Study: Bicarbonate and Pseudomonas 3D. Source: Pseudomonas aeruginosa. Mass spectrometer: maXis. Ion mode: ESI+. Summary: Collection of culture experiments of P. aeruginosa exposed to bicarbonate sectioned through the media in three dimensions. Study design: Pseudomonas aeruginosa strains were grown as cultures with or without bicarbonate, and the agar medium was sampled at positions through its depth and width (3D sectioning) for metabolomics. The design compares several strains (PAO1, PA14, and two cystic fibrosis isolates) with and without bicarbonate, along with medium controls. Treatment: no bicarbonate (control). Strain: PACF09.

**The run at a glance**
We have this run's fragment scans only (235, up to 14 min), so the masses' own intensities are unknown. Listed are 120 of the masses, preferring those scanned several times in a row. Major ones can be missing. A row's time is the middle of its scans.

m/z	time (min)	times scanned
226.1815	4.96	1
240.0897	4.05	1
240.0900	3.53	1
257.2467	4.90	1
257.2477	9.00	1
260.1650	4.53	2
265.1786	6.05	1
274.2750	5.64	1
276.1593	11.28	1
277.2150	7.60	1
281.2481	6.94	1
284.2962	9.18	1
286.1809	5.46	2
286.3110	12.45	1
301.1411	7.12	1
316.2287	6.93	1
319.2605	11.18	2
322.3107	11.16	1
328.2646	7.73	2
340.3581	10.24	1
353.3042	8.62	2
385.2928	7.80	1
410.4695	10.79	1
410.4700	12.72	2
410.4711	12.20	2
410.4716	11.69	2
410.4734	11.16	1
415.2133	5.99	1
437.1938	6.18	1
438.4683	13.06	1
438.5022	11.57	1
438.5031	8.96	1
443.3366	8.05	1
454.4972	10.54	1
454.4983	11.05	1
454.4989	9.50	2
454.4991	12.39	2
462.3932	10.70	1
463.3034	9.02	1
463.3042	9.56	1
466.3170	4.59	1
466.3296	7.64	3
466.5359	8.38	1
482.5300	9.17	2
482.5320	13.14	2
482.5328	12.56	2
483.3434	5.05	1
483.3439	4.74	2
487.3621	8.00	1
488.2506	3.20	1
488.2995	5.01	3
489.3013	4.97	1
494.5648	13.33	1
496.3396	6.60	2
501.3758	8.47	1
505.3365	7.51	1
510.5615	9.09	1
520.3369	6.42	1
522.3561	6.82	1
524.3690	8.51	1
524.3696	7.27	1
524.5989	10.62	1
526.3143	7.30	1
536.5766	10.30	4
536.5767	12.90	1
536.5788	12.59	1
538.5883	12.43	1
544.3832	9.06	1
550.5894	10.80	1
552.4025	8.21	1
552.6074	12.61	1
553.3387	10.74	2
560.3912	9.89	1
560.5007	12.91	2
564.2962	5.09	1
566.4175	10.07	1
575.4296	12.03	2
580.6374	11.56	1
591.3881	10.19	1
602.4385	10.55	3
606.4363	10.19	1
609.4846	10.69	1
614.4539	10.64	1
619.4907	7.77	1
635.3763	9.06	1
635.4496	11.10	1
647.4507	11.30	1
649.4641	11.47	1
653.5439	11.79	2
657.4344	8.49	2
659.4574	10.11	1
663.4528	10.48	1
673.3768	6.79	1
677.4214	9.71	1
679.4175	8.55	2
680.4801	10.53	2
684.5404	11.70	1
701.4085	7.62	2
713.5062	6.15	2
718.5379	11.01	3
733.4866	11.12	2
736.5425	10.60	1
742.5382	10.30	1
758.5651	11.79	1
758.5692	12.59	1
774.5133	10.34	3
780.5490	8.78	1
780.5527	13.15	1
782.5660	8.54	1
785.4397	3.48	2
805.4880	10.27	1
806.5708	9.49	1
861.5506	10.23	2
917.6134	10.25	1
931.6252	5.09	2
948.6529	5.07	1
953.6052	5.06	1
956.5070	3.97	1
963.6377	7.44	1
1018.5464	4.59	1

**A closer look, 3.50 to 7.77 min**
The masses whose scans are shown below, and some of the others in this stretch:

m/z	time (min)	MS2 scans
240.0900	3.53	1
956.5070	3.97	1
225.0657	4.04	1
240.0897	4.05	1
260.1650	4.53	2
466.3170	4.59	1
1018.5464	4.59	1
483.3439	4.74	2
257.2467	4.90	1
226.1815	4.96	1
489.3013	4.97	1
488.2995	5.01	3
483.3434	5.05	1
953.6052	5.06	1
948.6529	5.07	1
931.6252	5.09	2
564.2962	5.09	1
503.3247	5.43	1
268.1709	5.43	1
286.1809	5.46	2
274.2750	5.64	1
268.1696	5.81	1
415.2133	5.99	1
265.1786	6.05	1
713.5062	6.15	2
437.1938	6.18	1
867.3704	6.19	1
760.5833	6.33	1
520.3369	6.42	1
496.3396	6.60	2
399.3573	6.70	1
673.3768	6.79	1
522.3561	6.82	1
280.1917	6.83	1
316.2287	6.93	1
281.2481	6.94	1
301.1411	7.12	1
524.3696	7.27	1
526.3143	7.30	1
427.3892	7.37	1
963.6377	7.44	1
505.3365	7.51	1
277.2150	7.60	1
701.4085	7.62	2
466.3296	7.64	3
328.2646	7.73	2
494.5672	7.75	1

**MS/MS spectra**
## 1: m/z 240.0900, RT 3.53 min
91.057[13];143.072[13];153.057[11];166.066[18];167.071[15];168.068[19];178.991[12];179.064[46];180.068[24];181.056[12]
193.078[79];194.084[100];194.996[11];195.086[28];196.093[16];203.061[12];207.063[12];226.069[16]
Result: Best ion formula, uncertain: C8H18NO5S+.
Annotated peaks: 91.057 C4H11S+; 153.057 C5H13O3S+; 168.068 C5H14NO3S+; 180.068 C6H14NO3S+; 194.084 C7H16NO3S+

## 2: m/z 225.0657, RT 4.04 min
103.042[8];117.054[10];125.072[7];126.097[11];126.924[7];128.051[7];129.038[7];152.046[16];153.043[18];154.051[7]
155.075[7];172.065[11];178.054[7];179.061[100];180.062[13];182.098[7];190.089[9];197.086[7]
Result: Tentatively phenazine-1-carboxylic acid, O=C(O)c1cccc2nc3ccccc3nc12 (C13H8N2O2, [M+H]+). Likely class: Diazanaphthalenes.
Annotated peaks: 179.061 C12H7N2+
Ranked candidates for C13H8N2O2 [M+H]+: phenazine-1-carboxylic acid, O=C(O)c1cccc2nc3ccccc3nc12 (61%); other (39%)

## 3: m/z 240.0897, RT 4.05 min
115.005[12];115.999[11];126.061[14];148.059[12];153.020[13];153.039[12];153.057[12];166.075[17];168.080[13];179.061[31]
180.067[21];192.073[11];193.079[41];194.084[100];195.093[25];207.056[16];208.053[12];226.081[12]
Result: Mass differences fit CH2O2 to 194.084, C2H4O2 to 180.067.

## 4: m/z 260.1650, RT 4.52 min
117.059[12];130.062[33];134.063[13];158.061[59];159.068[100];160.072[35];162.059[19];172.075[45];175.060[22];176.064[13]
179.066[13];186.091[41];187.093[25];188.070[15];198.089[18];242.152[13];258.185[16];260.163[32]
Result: Likely formula C16H21NO2 ([M+H]+, ion C16H22NO2+). Some main peaks are unassigned, so the spectrum may be mixed.

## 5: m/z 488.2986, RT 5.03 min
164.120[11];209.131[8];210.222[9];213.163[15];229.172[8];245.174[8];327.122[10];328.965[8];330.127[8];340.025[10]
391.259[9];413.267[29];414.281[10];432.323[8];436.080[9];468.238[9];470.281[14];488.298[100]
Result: Best ion formula, uncertain: C26H43NNaO6+.

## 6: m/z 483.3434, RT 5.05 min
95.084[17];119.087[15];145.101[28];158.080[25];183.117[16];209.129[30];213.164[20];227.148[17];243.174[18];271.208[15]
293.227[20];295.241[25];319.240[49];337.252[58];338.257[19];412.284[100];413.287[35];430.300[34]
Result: Tentatively glycocholic acid, CC(CCC(=O)NCC(=O)O)C1CCC2C3C(O)CC4CC(O)CCC4(C)C3CC(O)C12C (C26H43NO6, [M+NH4]+). Likely class: Steroids and steroid derivatives.
Annotated peaks: 145.101 C11H13+; 158.080 C7H12NO3+; 183.117 C14H15+; 209.129 C11H17N2O2+; 213.164 C16H21+; 243.174 C17H23O+; 319.240 C24H31+; 337.252 C24H33O+; 412.284 C26H38NO3+
Ranked candidates for C26H43NO6 [M+NH4]+: glycocholic acid, CC(CCC(=O)NCC(=O)O)C1CCC2C3C(O)CC4CC(O)CCC4(C)C3CC(O)C12C (61%); CC(CCC(=O)NCC(=O)O)C1CCC2C3(O)CCC4CC(O)CCC4(C)C3CC(O)C12C (12%); CC(CCC(=O)NCC(=O)O)C1CCC2C3CC(O)C4CC(O)CCC4(C)C3CC(O)C12C (4%); other (23%)

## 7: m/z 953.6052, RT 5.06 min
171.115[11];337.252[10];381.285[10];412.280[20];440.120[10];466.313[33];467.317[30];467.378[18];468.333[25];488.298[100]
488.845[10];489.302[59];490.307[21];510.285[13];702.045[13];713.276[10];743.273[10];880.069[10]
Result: Appears at about the same time as scan 6, and the two masses fit one molecule, C26H43NO6, as [M+NH4]+ there and [2M+Na]+ here. That would make the ion C52H86N2NaO12+.
Annotated peaks: 412.280 C24H39NNaO3+; 440.120 C19H22NO11+; 467.317 C30H43O4+; 467.378 C25H52N2NaO4+; 468.333 C26H46NO6+

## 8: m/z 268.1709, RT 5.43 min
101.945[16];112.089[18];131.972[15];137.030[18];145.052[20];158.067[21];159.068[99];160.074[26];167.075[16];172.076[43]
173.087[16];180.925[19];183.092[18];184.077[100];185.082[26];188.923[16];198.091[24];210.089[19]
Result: No confident match or formula.

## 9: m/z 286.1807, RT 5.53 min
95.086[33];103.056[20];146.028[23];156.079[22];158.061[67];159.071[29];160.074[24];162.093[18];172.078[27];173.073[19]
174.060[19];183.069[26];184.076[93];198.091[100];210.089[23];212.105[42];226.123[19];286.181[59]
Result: Ranked ion formulas (unconfirmed): C18H24NO2+ 0.62. The first would be C18H23NO2 as [M+H]+. If C18H24NO2+: fragment formulas: 226.123 C15H16NO+, 212.105 C14H14NO+, 198.091 C13H12NO+, 184.076 C12H10NO+, 158.061 C10H8NO+, 95.086 C7H11+.

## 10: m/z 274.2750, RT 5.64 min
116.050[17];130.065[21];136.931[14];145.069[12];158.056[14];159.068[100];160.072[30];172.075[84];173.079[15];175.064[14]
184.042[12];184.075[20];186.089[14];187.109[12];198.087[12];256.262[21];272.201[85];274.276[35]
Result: Best ion formula, uncertain: C16H36NO2+. A better scan would help confirm this. Some main peaks are unassigned, so the spectrum may be mixed.

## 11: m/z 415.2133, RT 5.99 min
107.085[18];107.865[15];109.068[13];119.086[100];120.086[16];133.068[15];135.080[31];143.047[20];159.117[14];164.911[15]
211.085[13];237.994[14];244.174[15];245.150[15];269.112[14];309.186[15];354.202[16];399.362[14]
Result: Best ion formula, uncertain: C24H31O6+. A better scan would help confirm this. Some main peaks are unassigned, so the spectrum may be mixed.

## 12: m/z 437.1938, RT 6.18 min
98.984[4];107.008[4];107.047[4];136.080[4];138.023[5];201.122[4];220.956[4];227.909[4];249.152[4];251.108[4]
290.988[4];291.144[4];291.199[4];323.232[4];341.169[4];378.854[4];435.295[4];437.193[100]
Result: Best ion formula, uncertain: C24H30NaO6+. A better scan would help confirm this.

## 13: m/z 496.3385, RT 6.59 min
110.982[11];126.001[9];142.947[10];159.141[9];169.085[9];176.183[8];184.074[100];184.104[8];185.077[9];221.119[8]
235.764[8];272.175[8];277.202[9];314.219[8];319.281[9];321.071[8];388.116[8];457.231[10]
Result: Best ion formula, uncertain: C24H51NO7P+.
Annotated peaks: 169.085 C9H13O3+; 184.074 C5H15NO4P+; 319.281 C18H39O4+

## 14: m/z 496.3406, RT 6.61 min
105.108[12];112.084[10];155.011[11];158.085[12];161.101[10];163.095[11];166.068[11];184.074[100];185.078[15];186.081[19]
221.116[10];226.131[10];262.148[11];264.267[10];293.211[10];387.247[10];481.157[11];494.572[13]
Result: Lipid: LPC 16:0 (C24H50NO7P, [M+H]+).
Annotated peaks: 155.011 C3H8O5P+; 163.095 C7H15O4+; 184.074 C5H15NO4P+; 221.116 C13H17O3+; 264.267 C18H34N+; 387.247 C17H40O7P+

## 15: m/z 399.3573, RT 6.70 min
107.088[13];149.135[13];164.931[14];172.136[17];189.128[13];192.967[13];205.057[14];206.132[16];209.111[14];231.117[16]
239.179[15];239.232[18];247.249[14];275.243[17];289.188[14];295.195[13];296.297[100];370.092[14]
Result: Best ion formula, uncertain: C23H47N2O3+. Some main peaks are unassigned, so the spectrum may be mixed.

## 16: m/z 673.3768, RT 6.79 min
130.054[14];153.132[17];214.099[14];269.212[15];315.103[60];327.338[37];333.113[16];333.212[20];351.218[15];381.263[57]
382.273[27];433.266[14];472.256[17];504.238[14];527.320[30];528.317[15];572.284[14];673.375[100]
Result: Best ion formula, uncertain: C32H58NaO13+. A better scan would help confirm this.
Annotated peaks: 214.099 C14H14O2+•; 269.212 C16H29O3+; 351.218 C20H31O5+; 382.273 C22H38O5+•; 572.284 C26H45NaO12+•; 673.375 C32H58NaO13+ (precursor)
Ranked candidates for C32H58O13 [M+Na]+: Rha-Rha-C10-C10, CCCCCCCC(CC(=O)O)OC(=O)CC(CCCCCCC)OC1OC(C)C(O)C(O)C1OC1OC(C)C(O)C(O)C1O (28%); CCCCCC(C)C(CC(=O)O)OC(=O)CC(OC1OC(C)C(O)C(O)C1OC1OC(C)C(O)C(O)C1O)C(C)CCCCC (8%); CCCCCCCC(CC(=O)O)OC(=O)CC(CCCCCCC)OC1OC(C)C(O)C(OC2OC(C)C(O)C(O)C2O)C1O (7%); other (57%)

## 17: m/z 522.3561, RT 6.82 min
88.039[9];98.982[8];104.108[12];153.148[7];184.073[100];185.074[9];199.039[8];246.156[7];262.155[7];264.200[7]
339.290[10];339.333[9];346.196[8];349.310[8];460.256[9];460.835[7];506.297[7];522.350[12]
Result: Fragments are those of a lysophosphatidylcholine. Mass fits LPC 18:1, C26H52NO7P, as [M+H]+.
Annotated peaks: 88.039 C3H6NO2+; 104.108 C5H14NO+; 184.073 C5H15NO4P+; 262.155 C12H25NO3P+; 339.290 C21H39O3+; 346.196 C13H33NO7P+; 349.310 C23H41O2+; 522.350 C26H53NO7P+ (precursor)

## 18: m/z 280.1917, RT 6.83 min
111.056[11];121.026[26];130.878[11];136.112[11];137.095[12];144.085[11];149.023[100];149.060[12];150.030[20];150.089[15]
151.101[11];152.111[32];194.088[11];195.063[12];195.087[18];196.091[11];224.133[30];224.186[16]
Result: Best ion formula, uncertain: C16H26NO3+. Some main peaks are unassigned, so the spectrum may be mixed.

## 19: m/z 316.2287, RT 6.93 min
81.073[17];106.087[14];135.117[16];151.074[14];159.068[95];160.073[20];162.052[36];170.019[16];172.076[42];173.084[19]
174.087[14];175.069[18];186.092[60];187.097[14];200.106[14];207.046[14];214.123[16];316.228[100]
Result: Best ion formula, uncertain: C20H30NO2+. Likely class: Quinolines and derivatives.
Annotated peaks: 106.087 C4H12NO2+; 135.117 C10H15+; 159.068 C10H9NO+•; 172.076 C11H10NO+; 173.084 C11H11NO+•; 186.092 C12H12NO+; 200.106 C13H14NO+; 214.123 C14H16NO+; 316.228 C20H30NO2+ (precursor)

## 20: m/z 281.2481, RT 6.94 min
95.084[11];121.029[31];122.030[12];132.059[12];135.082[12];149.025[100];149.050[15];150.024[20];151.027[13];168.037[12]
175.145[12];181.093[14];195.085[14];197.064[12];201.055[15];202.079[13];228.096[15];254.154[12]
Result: Best ion formula, uncertain: C18H33O2+. Some main peaks are unassigned, so the spectrum may be mixed.

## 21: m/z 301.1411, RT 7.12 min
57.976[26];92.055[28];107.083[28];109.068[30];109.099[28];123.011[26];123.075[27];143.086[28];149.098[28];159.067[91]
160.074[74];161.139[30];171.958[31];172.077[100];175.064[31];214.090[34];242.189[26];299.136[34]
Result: Fragments with one fitting formula: 161.139 C6H17N4O+, 143.086 C11H11+.

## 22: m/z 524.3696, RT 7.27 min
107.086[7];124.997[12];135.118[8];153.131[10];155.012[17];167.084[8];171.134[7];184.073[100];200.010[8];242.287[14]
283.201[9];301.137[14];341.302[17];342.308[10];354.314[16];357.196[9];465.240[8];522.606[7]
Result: Best ion formula, uncertain: C26H55NO7P+. Likely class: Glycerophospholipids.
Annotated peaks: 107.086 C8H11+; 167.084 C13H11+; 184.073 C5H15NO4P+; 283.201 C13H32O4P+; 341.302 C21H41O3+; 354.314 C25H40N+

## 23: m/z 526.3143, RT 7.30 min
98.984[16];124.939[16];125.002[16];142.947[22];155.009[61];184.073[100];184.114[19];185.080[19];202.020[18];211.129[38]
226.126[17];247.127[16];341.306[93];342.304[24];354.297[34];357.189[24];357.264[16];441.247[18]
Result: Best ion formula, uncertain: C24H49NO9P+. Likely class: Glycerophospholipids.
Annotated peaks: 98.984 H4O4P+; 155.009 C3H8O5P+; 184.073 C5H15NO4P+; 185.080 C9H13O4+; 341.306 C21H41O3+; 357.264 C20H37O5+

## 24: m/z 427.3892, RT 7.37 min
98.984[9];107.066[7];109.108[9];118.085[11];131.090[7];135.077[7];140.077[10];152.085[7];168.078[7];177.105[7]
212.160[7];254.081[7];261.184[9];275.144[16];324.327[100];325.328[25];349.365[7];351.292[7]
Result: Best ion formula, uncertain: C25H51N2O3+.
Annotated peaks: 118.085 C5H12NO2+; 135.077 C4H11N2O3+; 324.327 C21H42NO+
Ranked candidates for C25H50N2O3 [M+H]+: carboxymethyl-dimethyl-[3-(octadecanoylamino)propyl]azanium, CCCCCCCCCCCCCCCCCC(=O)NCCC[N+](C)(C)CC(=O)[O-] (37%); CC(C)CCCCCCCCCCCCCCC(=O)NCCC[N+](C)(C)CC(=O)[O-] (4%); other (59%)

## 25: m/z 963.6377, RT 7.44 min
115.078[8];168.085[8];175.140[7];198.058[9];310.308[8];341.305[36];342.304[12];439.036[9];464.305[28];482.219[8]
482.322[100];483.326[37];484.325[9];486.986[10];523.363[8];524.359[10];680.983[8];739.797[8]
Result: Best ion formula, uncertain: C46H97N2O14P2+. A better scan would help confirm this.
Annotated peaks: 168.085 C5H14NO5+; 310.308 C20H40NO+

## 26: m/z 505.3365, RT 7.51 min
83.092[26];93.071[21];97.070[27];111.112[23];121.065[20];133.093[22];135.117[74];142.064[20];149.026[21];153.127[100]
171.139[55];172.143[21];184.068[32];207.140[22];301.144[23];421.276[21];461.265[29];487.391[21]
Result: Likely Rha-C10-C10, CCCCCCCC(CC(=O)O)OC(=O)CC(CCCCCCC)OC1OC(C)C(O)C(O)C1O or a close isomer (C26H48O9, [M+H]+). Some main peaks are unassigned, so the spectrum may be mixed.

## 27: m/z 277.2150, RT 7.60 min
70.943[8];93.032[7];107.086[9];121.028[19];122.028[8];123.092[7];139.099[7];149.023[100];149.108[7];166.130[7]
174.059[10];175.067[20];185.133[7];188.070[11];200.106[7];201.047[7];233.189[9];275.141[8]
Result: Best ion formula, uncertain: C18H29O2+. Some main peaks are unassigned, so the spectrum may be mixed.

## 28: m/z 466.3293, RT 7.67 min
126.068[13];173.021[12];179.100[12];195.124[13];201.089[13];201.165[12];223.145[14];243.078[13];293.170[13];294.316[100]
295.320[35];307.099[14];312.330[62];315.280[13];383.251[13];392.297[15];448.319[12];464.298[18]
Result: Ion formula C23H49NO6P+; adduct and structure open.

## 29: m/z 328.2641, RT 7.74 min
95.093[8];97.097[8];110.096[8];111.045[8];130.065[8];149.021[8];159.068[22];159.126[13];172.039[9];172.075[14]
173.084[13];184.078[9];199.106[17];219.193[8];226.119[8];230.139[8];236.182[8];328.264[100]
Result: Ion formula C22H34NO+; adduct and structure open. A better scan would help confirm this.

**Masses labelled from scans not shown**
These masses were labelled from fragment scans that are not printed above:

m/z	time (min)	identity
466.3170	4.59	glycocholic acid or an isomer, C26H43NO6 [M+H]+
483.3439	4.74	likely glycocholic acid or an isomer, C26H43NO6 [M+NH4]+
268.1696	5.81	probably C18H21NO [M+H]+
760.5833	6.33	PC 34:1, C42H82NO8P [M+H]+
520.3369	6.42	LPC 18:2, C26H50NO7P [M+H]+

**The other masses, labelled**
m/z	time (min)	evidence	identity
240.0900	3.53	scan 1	tentatively C8H18NO5S+
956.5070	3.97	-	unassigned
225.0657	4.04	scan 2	tentatively phenazine-1-carboxylic acid, C13H8N2O2 [M+H]+
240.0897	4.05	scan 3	unassigned
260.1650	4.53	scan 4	probably C16H21NO2 [M+H]+ (the spectrum may be mixed)
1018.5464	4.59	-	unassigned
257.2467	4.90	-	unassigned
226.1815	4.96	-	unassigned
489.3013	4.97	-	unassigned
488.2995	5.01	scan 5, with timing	probably [M+Na]+ of the molecule that gives 483.3434 (tentatively glycocholic acid)
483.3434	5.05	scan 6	tentatively glycocholic acid, C26H43NO6 [M+NH4]+
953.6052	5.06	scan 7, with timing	probably [2M+Na]+ of the molecule that gives 483.3434 (tentatively glycocholic acid)
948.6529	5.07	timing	probably [2M+NH4]+ of the molecule that gives 483.3434 (tentatively glycocholic acid)
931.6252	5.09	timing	probably [2M+H]+ of the molecule that gives 483.3434 (tentatively glycocholic acid)
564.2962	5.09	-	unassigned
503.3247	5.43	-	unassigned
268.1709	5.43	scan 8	unassigned
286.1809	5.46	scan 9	unassigned
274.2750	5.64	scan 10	tentatively C16H36NO2+ (the spectrum may be mixed)
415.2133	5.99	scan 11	tentatively C24H31O6+ (the spectrum may be mixed)
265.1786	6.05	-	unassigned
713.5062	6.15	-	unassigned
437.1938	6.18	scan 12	tentatively C24H30NaO6+
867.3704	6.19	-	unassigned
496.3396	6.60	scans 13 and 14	LPC 16:0, C24H50NO7P [M+H]+
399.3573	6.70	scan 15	tentatively C23H47N2O3+ (the spectrum may be mixed)
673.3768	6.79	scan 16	tentatively C32H58NaO13+
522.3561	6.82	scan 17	LPC 18:1, C26H52NO7P [M+H]+
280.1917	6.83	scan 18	tentatively C16H26NO3+ (the spectrum may be mixed)
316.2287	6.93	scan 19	tentatively C20H30NO2+
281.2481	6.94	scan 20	tentatively C18H33O2+ (the spectrum may be mixed)
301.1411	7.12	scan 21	unassigned
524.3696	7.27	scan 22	tentatively C26H55NO7P+
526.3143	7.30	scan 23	tentatively C24H49NO9P+
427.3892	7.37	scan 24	tentatively C25H51N2O3+
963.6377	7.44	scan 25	tentatively C46H97N2O14P2+
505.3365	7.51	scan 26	likely Rha-C10-C10 or an isomer, C26H48O9 [M+H]+ (the spectrum may be mixed)
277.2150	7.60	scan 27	tentatively C18H29O2+ (the spectrum may be mixed)
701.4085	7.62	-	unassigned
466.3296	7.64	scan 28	probably C23H49NO6P+
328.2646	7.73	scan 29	probably C22H34NO+
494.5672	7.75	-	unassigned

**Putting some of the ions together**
- At 5.05 min, 5 masses probably come from one molecule, tentatively glycocholic acid (C26H43NO6): 483.3434 [M+NH4]+, 488.2995 [M+Na]+, 931.6252 [2M+H]+, 953.6052 [2M+Na]+ and 948.6529 [2M+NH4]+.